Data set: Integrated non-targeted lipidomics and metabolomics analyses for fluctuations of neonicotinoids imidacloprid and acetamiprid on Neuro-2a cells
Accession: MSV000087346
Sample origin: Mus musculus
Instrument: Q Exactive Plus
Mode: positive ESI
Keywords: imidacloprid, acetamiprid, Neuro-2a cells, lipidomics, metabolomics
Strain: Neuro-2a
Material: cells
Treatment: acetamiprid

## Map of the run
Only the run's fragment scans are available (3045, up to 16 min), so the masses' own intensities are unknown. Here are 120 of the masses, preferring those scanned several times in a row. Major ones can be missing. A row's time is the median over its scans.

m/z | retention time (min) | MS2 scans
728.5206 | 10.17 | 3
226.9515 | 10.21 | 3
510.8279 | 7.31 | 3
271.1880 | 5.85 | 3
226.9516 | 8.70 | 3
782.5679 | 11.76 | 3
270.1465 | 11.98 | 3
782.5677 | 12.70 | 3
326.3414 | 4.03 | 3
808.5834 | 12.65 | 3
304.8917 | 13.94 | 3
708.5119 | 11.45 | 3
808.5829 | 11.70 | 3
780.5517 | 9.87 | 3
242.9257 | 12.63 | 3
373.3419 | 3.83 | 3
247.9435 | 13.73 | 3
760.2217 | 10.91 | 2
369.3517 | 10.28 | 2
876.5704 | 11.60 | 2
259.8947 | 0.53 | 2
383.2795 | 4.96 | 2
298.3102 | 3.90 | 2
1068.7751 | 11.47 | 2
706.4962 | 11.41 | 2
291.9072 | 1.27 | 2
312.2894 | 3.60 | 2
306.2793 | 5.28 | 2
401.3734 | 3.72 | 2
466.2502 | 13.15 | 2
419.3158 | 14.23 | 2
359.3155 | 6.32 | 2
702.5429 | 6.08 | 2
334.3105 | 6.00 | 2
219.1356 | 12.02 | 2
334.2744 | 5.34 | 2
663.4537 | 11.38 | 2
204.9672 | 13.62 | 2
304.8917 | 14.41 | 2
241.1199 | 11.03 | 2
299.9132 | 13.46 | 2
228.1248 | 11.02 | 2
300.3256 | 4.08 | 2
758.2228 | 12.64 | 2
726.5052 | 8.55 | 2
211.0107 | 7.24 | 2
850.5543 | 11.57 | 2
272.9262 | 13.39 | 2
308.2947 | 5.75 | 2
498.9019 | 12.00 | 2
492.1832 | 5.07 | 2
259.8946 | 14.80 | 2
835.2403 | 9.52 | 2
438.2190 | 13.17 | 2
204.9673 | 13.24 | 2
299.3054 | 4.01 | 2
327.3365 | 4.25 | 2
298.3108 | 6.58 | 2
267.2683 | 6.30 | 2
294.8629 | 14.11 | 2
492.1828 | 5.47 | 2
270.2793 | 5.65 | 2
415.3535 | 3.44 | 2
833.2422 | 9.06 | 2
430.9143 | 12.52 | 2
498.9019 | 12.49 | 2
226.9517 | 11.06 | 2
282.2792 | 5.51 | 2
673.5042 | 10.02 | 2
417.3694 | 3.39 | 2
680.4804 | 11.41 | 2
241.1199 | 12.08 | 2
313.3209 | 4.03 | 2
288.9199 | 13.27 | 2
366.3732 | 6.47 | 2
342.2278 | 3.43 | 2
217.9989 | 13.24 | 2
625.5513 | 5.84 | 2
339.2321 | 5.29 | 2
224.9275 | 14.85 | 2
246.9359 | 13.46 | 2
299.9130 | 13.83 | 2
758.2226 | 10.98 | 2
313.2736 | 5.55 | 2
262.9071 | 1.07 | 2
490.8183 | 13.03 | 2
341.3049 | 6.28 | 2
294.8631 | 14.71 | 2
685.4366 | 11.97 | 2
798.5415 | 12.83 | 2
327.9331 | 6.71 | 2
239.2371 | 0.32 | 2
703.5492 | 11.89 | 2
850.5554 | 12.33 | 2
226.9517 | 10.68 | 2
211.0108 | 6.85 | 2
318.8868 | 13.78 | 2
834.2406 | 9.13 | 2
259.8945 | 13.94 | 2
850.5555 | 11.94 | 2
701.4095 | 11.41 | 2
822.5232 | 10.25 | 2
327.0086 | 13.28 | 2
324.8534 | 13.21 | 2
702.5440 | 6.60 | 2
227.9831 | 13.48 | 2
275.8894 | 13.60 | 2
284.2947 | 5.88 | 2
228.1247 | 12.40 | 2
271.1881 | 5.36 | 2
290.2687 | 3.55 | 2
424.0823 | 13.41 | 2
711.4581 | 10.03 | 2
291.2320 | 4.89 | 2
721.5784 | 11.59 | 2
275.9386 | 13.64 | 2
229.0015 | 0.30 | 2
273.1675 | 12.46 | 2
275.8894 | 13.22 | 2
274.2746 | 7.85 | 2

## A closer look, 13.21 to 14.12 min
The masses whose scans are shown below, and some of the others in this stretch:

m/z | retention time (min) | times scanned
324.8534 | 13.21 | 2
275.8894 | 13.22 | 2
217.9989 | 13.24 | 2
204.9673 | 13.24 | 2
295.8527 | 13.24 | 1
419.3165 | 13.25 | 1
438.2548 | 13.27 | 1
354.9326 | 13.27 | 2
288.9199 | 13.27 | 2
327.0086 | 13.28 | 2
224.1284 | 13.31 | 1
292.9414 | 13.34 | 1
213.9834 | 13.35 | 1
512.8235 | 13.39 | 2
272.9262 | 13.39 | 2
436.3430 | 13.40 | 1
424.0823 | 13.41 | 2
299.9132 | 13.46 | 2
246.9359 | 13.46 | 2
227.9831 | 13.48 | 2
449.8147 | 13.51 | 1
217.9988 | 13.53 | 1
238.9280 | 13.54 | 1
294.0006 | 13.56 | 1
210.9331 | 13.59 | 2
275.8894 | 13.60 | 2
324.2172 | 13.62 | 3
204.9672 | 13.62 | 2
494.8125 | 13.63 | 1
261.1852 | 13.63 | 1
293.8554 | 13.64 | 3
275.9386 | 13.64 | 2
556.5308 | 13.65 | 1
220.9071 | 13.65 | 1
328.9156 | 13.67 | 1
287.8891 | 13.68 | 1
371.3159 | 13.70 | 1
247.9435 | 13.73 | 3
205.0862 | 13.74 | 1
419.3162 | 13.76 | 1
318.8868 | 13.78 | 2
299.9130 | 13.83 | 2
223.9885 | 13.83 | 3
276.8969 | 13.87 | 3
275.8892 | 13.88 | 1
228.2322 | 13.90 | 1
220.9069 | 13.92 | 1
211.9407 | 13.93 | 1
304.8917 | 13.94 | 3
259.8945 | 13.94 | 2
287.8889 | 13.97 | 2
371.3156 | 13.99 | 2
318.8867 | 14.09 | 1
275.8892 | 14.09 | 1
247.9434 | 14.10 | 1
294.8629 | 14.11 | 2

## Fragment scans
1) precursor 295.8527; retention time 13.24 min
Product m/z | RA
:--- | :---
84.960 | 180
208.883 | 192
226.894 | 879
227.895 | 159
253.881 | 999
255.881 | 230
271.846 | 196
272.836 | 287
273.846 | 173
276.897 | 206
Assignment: Reads as inorganic or metal-containing ion. Confidence 0.80.

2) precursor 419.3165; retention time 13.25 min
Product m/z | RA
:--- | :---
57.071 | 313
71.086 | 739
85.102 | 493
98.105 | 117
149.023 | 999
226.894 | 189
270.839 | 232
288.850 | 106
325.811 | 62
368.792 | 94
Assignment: Tentative composition C26H43O4+. Another ion of the same compound would help confirm this. Confidence 0.80.
Peak formulas, by exact mass:
57.071 = C4H9+
71.086 = C5H11+
85.102 = C6H13+
149.023 = C8H5O3+

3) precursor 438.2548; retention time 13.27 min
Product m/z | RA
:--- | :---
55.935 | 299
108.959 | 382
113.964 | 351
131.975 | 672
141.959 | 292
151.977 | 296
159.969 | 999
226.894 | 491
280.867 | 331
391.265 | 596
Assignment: Formula: undetermined. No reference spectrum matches.

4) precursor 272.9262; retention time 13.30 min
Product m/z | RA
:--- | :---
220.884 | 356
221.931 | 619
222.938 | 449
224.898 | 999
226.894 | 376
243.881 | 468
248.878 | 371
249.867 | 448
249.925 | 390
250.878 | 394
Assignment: Reads as inorganic or metal-containing ion. Confidence 0.80.

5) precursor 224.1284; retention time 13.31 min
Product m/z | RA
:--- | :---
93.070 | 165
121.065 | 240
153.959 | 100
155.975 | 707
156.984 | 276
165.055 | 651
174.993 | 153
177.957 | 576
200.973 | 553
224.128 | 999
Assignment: Tentative composition C12H18NO3+. Much of the strong signal is not assigned to this ion.

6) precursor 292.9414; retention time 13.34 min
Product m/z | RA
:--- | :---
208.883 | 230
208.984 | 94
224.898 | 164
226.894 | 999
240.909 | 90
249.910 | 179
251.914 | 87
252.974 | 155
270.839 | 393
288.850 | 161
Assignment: Reads as inorganic or metal-containing ion. Confidence 0.80.

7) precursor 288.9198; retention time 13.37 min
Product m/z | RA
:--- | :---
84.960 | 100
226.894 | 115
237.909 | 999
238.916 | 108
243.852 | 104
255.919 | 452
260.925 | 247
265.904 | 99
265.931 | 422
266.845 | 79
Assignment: Reads as inorganic or metal-containing ion. Confidence 0.80.

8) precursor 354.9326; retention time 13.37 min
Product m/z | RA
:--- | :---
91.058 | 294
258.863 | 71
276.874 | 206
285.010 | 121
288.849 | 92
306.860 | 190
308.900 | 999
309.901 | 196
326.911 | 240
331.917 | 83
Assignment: Reads as inorganic or metal-containing ion. Confidence 0.80.

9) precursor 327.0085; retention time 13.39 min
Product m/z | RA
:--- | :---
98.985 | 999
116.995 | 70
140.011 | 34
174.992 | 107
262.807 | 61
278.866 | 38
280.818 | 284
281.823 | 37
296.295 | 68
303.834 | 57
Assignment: Composition C9H19Cl3O4P+; not identified further.

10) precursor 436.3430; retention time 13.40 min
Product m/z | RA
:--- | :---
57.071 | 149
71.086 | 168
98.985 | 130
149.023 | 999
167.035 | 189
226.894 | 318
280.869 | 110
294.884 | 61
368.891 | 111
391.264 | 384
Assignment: Tentatively Diisononyl phthalate, CC(C)CCCCCCOC(=O)c1ccccc1C(=O)OCCCCCCC(C)C or a related isomer (C26H42O4, [M+NH4]+). Confidence 0.56.
Structure candidates for C26H42O4 [M+NH4]+, most likely first:
Diisononyl phthalate, CC(C)CCCCCCOC(=O)c1ccccc1C(=O)OCCCCCCC(C)C, p=0.36
Dinonyl phthalate, CCCCCCCCCOC(=O)c1ccccc1C(=O)OCCCCCCCCC, p=0.06
Octyl decyl phthalate, CCCCCCCCCCOC(=O)c1ccccc1C(=O)OCCCCCCCC, p=0.03
2-(15-methylheptadecoxycarbonyl)benzoic acid, CCC(C)CCCCCCCCCCCCCCOC(=O)c1ccccc1C(=O)O, p=0.03
2-(16-methylheptadecoxycarbonyl)benzoic acid, CC(C)CCCCCCCCCCCCCCCOC(=O)c1ccccc1C(=O)O, p=0.03
something else, p=0.49
Peak formulas, by exact mass:
57.071 = C4H9+
71.086 = C5H11+
149.023 = C8H5O3+
167.035 = C8H7O4+

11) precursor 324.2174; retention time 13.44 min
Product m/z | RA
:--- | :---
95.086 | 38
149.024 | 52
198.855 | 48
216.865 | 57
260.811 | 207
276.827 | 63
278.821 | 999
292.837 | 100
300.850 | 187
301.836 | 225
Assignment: Composition C18H30NO4+; not identified further. A better scan would help confirm this. Much of the strong signal is not assigned to this ion.

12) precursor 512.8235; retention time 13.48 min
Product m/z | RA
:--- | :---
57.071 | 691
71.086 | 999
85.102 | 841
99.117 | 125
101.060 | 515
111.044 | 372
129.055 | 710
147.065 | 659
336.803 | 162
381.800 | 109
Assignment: Small ions: 129.055 C6H9O3+, 111.044 C6H7O2+, 101.060 C5H9O2+, 99.117 C7H15+, 85.102 C6H13+, 71.086 C5H11+, 57.071 C4H9+. Formula: undetermined. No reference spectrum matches.

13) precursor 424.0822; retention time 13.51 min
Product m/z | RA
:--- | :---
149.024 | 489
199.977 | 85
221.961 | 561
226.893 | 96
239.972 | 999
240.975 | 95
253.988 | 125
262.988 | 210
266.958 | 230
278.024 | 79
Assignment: Reads as inorganic or metal-containing ion. Confidence 0.80.

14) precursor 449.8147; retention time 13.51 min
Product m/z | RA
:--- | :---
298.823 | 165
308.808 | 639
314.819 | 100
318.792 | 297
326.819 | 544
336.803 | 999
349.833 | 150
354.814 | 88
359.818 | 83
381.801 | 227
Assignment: Reads as inorganic or metal-containing ion. Confidence 0.80.

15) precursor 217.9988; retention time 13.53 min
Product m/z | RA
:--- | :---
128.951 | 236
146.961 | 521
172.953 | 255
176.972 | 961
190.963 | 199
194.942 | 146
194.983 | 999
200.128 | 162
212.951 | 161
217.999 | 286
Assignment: Reads as inorganic or metal-containing ion. Confidence 0.80.

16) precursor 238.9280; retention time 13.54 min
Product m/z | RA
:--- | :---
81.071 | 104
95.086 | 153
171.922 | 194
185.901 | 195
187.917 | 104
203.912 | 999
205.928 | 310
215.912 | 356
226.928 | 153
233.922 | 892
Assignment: Formula: undetermined. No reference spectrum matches.

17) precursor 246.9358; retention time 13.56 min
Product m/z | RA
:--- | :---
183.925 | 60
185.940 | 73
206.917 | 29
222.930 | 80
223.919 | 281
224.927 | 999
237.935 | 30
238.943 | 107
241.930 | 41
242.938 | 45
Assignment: Reads as inorganic or metal-containing ion. Confidence 0.80.

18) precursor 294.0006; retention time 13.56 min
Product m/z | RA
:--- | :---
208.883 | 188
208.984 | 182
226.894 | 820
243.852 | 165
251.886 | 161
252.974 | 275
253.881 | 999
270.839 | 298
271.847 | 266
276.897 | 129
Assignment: Reads as inorganic or metal-containing ion. Confidence 0.80.

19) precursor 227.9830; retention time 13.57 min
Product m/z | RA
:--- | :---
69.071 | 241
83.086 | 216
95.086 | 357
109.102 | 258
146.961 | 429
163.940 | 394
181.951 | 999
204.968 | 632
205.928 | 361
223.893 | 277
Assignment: Reads as inorganic or metal-containing ion. A better scan would help confirm this. Confidence 0.78.

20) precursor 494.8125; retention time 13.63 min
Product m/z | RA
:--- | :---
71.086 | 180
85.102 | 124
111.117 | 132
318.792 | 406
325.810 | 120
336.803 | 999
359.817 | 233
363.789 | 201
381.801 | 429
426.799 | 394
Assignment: Reads as inorganic or metal-containing ion. Confidence 0.80.

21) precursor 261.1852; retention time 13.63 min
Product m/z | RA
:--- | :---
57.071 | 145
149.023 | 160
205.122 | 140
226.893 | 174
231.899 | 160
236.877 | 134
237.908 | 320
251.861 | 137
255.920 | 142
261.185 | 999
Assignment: Losses from the precursor: C4H8 to 205.122. Small ions: 57.071 C4H9+. Formula: undetermined. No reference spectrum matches.

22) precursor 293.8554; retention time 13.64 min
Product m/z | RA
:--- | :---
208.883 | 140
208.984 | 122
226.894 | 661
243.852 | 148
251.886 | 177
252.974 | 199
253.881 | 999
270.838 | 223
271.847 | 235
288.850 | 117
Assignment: Reads as inorganic or metal-containing ion. Confidence 0.80.

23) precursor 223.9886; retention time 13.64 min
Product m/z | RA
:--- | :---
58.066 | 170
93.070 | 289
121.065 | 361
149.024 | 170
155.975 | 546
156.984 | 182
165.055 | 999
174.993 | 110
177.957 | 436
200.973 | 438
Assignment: Formula: undetermined. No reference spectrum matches.

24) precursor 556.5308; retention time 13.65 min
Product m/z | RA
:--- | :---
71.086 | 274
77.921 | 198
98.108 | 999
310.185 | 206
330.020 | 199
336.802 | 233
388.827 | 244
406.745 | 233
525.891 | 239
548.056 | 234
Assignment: Tentative composition C34H70NO4+. Much of the strong signal is not assigned to this ion.

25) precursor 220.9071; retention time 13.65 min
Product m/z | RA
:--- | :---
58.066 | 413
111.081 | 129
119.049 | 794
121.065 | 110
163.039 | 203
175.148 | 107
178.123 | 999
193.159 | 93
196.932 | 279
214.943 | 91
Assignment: Formula: undetermined. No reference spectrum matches.

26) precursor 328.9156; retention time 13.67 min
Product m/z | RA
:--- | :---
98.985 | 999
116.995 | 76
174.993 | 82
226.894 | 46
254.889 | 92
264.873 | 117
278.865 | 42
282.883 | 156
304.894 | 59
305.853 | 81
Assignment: Reads as inorganic or metal-containing ion. Confidence 0.80.

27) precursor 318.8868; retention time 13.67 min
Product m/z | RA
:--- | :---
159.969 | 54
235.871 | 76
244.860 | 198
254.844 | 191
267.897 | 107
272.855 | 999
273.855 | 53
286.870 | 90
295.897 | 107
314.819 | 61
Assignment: Reads as inorganic or metal-containing ion. Confidence 0.80.

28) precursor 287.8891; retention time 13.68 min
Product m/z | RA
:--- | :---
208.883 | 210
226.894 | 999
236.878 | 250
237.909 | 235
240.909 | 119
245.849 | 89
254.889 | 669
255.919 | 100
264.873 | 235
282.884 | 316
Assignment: Reads as inorganic or metal-containing ion. Confidence 0.80.

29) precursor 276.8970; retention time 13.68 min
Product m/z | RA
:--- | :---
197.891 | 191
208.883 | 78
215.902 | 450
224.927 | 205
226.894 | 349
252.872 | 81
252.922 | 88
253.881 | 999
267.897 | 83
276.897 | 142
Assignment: Reads as inorganic or metal-containing ion. Confidence 0.80.

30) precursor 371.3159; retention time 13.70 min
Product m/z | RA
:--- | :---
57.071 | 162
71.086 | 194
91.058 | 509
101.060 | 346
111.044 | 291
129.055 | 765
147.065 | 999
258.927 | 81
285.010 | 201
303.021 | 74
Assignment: Likely Di(2-ethylhexyl) adipate, CCCCC(CC)COC(=O)CCCCC(=O)OCC(CC)CCCC or a close isomer (C22H42O4, [M+H]+). Confidence 0.84. Class: Fatty Acyls.
Structure candidates for C22H42O4 [M+H]+, most likely first:
Di(2-ethylhexyl) adipate, CCCCC(CC)COC(=O)CCCCC(=O)OCC(CC)CCCC, p=0.31
Dioctyl adipate, CCCCCCCCOC(=O)CCCCC(=O)OCCCCCCCC, p=0.07
something else, p=0.62
Peak formulas, by exact mass:
57.071 = C4H9+
71.086 = C5H11+
101.060 = C5H9O2+
111.044 = C6H7O2+
129.055 = C6H9O3+
147.065 = C6H11O4+

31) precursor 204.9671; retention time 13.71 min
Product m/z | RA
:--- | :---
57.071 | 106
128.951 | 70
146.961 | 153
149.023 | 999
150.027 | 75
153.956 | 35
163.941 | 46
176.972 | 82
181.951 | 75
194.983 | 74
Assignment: Reads as inorganic or metal-containing ion. Confidence 0.80.

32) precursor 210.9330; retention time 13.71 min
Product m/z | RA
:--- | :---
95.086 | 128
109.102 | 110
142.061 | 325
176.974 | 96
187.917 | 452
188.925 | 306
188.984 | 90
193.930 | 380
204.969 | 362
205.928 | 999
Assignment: Reads as inorganic or metal-containing ion. Confidence 0.80.

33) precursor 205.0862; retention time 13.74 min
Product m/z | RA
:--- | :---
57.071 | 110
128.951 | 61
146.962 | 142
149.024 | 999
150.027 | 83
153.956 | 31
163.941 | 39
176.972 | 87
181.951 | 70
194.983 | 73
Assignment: Composition C12H13O3+; not identified further. Confidence 0.99.
Structure candidates for C12H14O4 [M+H-H2O]+, most likely first:
Diethyl phthalate, CCOC(=O)c1ccccc1C(=O)OCC, p=0.11
Monobutyl phthalate, CCCCOC(=O)c1ccccc1C(=O)O, p=0.06
something else, p=0.83
Peak formulas, by exact mass:
57.071 = C4H9+ loss of C8H4O3
149.024 = C8H5O3+ loss of C4H8

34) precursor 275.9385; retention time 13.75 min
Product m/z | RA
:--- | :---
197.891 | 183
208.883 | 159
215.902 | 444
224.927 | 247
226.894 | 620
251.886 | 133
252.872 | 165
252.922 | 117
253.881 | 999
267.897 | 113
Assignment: Reads as inorganic or metal-containing ion. Confidence 0.80.

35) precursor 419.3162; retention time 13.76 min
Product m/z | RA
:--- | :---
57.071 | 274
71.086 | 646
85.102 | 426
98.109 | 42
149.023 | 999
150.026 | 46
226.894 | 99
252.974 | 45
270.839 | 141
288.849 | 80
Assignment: C26H43O4+; most likely C26H42O4 as [M+H]+. No structure assigned. Confidence 0.95. Class: Benzene and substituted derivatives.
Peak formulas, by exact mass:
57.071 = C4H9+
71.086 = C5H11+
85.102 = C6H13+
149.023 = C8H5O3+

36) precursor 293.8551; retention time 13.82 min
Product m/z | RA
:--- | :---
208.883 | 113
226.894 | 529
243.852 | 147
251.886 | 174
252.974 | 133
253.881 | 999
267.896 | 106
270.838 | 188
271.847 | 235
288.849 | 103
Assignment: Reads as inorganic or metal-containing ion. Confidence 0.80.

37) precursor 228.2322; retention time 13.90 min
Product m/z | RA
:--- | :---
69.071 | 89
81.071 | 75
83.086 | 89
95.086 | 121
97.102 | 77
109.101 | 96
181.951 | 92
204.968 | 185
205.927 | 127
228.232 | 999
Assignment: C14H30NO+; most likely C14H26O as [M+NH4]+. No structure assigned. Confidence 0.82.
Peak formulas, by exact mass:
69.071 = C5H9+ loss of C9H21NO
81.071 = C6H9+
83.086 = C6H11+ loss of C8H19NO
95.086 = C7H11+
97.102 = C7H13+ loss of C7H17NO
109.101 = C8H13+
228.232 = C14H30NO+ (precursor)

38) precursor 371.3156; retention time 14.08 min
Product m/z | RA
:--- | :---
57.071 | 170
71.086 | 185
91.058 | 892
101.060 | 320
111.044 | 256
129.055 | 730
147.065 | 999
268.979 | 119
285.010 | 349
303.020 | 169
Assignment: Likely Di(2-ethylhexyl) adipate, CCCCC(CC)COC(=O)CCCCC(=O)OCC(CC)CCCC or a close isomer (C22H42O4, [M+H]+). Confidence 0.84. Class: Fatty Acyls.
Structure candidates for C22H42O4 [M+H]+, most likely first:
Di(2-ethylhexyl) adipate, CCCCC(CC)COC(=O)CCCCC(=O)OCC(CC)CCCC, p=0.32
Dioctyl adipate, CCCCCCCCOC(=O)CCCCC(=O)OCCCCCCCC, p=0.07
something else, p=0.61
Peak formulas, by exact mass:
57.071 = C4H9+
71.086 = C5H11+
101.060 = C5H9O2+
111.044 = C6H7O2+
129.055 = C6H9O3+
147.065 = C6H11O4+

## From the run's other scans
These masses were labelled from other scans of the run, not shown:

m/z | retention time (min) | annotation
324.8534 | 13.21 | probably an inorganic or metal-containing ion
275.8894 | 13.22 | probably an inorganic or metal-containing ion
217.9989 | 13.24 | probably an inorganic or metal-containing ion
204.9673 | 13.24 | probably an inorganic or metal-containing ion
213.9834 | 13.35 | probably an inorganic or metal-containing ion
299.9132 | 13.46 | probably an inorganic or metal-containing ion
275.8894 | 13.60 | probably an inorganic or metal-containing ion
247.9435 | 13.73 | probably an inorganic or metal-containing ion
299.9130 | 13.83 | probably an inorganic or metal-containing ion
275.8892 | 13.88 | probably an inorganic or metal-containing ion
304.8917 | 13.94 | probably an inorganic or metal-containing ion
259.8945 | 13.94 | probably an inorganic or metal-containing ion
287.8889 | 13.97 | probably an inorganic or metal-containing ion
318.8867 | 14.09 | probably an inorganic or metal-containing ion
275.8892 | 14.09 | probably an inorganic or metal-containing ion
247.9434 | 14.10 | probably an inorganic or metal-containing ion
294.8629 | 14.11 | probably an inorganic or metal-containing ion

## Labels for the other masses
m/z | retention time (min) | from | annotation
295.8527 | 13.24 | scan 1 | probably an inorganic or metal-containing ion
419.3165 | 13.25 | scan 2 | tentatively C26H43O4+
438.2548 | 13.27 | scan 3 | unlabelled
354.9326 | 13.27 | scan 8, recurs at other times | probably an inorganic or metal-containing ion (perhaps background, or a peak's tail)
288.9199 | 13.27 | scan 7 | probably an inorganic or metal-containing ion
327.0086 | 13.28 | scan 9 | probably C9H19Cl3O4P+
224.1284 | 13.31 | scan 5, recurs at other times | tentatively C12H18NO3+ (the spectrum may be mixed) (perhaps background, or a peak's tail)
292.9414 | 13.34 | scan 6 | probably an inorganic or metal-containing ion
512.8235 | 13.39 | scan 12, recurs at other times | unlabelled (perhaps background, or a peak's tail)
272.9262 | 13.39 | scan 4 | probably an inorganic or metal-containing ion
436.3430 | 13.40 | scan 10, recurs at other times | tentatively Diisononyl phthalate or an isomer, C26H42O4 [M+NH4]+, usually a lab contaminant (perhaps background, or a peak's tail)
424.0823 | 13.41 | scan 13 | probably an inorganic or metal-containing ion
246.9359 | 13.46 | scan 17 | probably an inorganic or metal-containing ion
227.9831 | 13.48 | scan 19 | probably an inorganic or metal-containing ion
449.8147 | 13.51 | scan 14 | probably an inorganic or metal-containing ion
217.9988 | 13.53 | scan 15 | probably an inorganic or metal-containing ion
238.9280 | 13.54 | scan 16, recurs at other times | unlabelled (perhaps background, or a peak's tail)
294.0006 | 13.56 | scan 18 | probably an inorganic or metal-containing ion
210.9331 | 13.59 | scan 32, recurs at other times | probably an inorganic or metal-containing ion (perhaps background, or a peak's tail)
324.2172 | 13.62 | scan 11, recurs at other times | probably C18H30NO4+ (the spectrum may be mixed) (perhaps background, or a peak's tail)
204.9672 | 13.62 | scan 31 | probably an inorganic or metal-containing ion
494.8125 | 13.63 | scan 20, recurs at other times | probably an inorganic or metal-containing ion (perhaps background, or a peak's tail)
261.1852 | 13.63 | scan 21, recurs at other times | unlabelled (perhaps background, or a peak's tail)
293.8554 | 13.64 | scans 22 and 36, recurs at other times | probably an inorganic or metal-containing ion (perhaps background, or a peak's tail)
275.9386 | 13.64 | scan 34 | probably an inorganic or metal-containing ion
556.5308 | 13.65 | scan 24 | tentatively C34H70NO4+ (the spectrum may be mixed)
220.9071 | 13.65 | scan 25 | unlabelled
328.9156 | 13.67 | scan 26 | probably an inorganic or metal-containing ion
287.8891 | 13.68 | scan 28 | probably an inorganic or metal-containing ion
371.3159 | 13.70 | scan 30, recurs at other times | likely Di(2-ethylhexyl) adipate or an isomer, C22H42O4 [M+H]+, usually a lab contaminant (perhaps background, or a peak's tail)
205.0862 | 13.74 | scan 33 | C12H13O3+
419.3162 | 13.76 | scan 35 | probably C26H42O4 [M+H]+
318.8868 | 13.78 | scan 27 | probably an inorganic or metal-containing ion
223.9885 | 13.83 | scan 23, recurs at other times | unlabelled (perhaps background, or a peak's tail)
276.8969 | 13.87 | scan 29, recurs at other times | probably an inorganic or metal-containing ion (perhaps background, or a peak's tail)
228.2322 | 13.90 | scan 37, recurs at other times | probably C14H26O [M+NH4]+ (perhaps background, or a peak's tail)
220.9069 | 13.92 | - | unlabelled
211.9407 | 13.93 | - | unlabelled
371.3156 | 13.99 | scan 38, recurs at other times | likely Di(2-ethylhexyl) adipate or an isomer, C22H42O4 [M+H]+, usually a lab contaminant (perhaps background, or a peak's tail)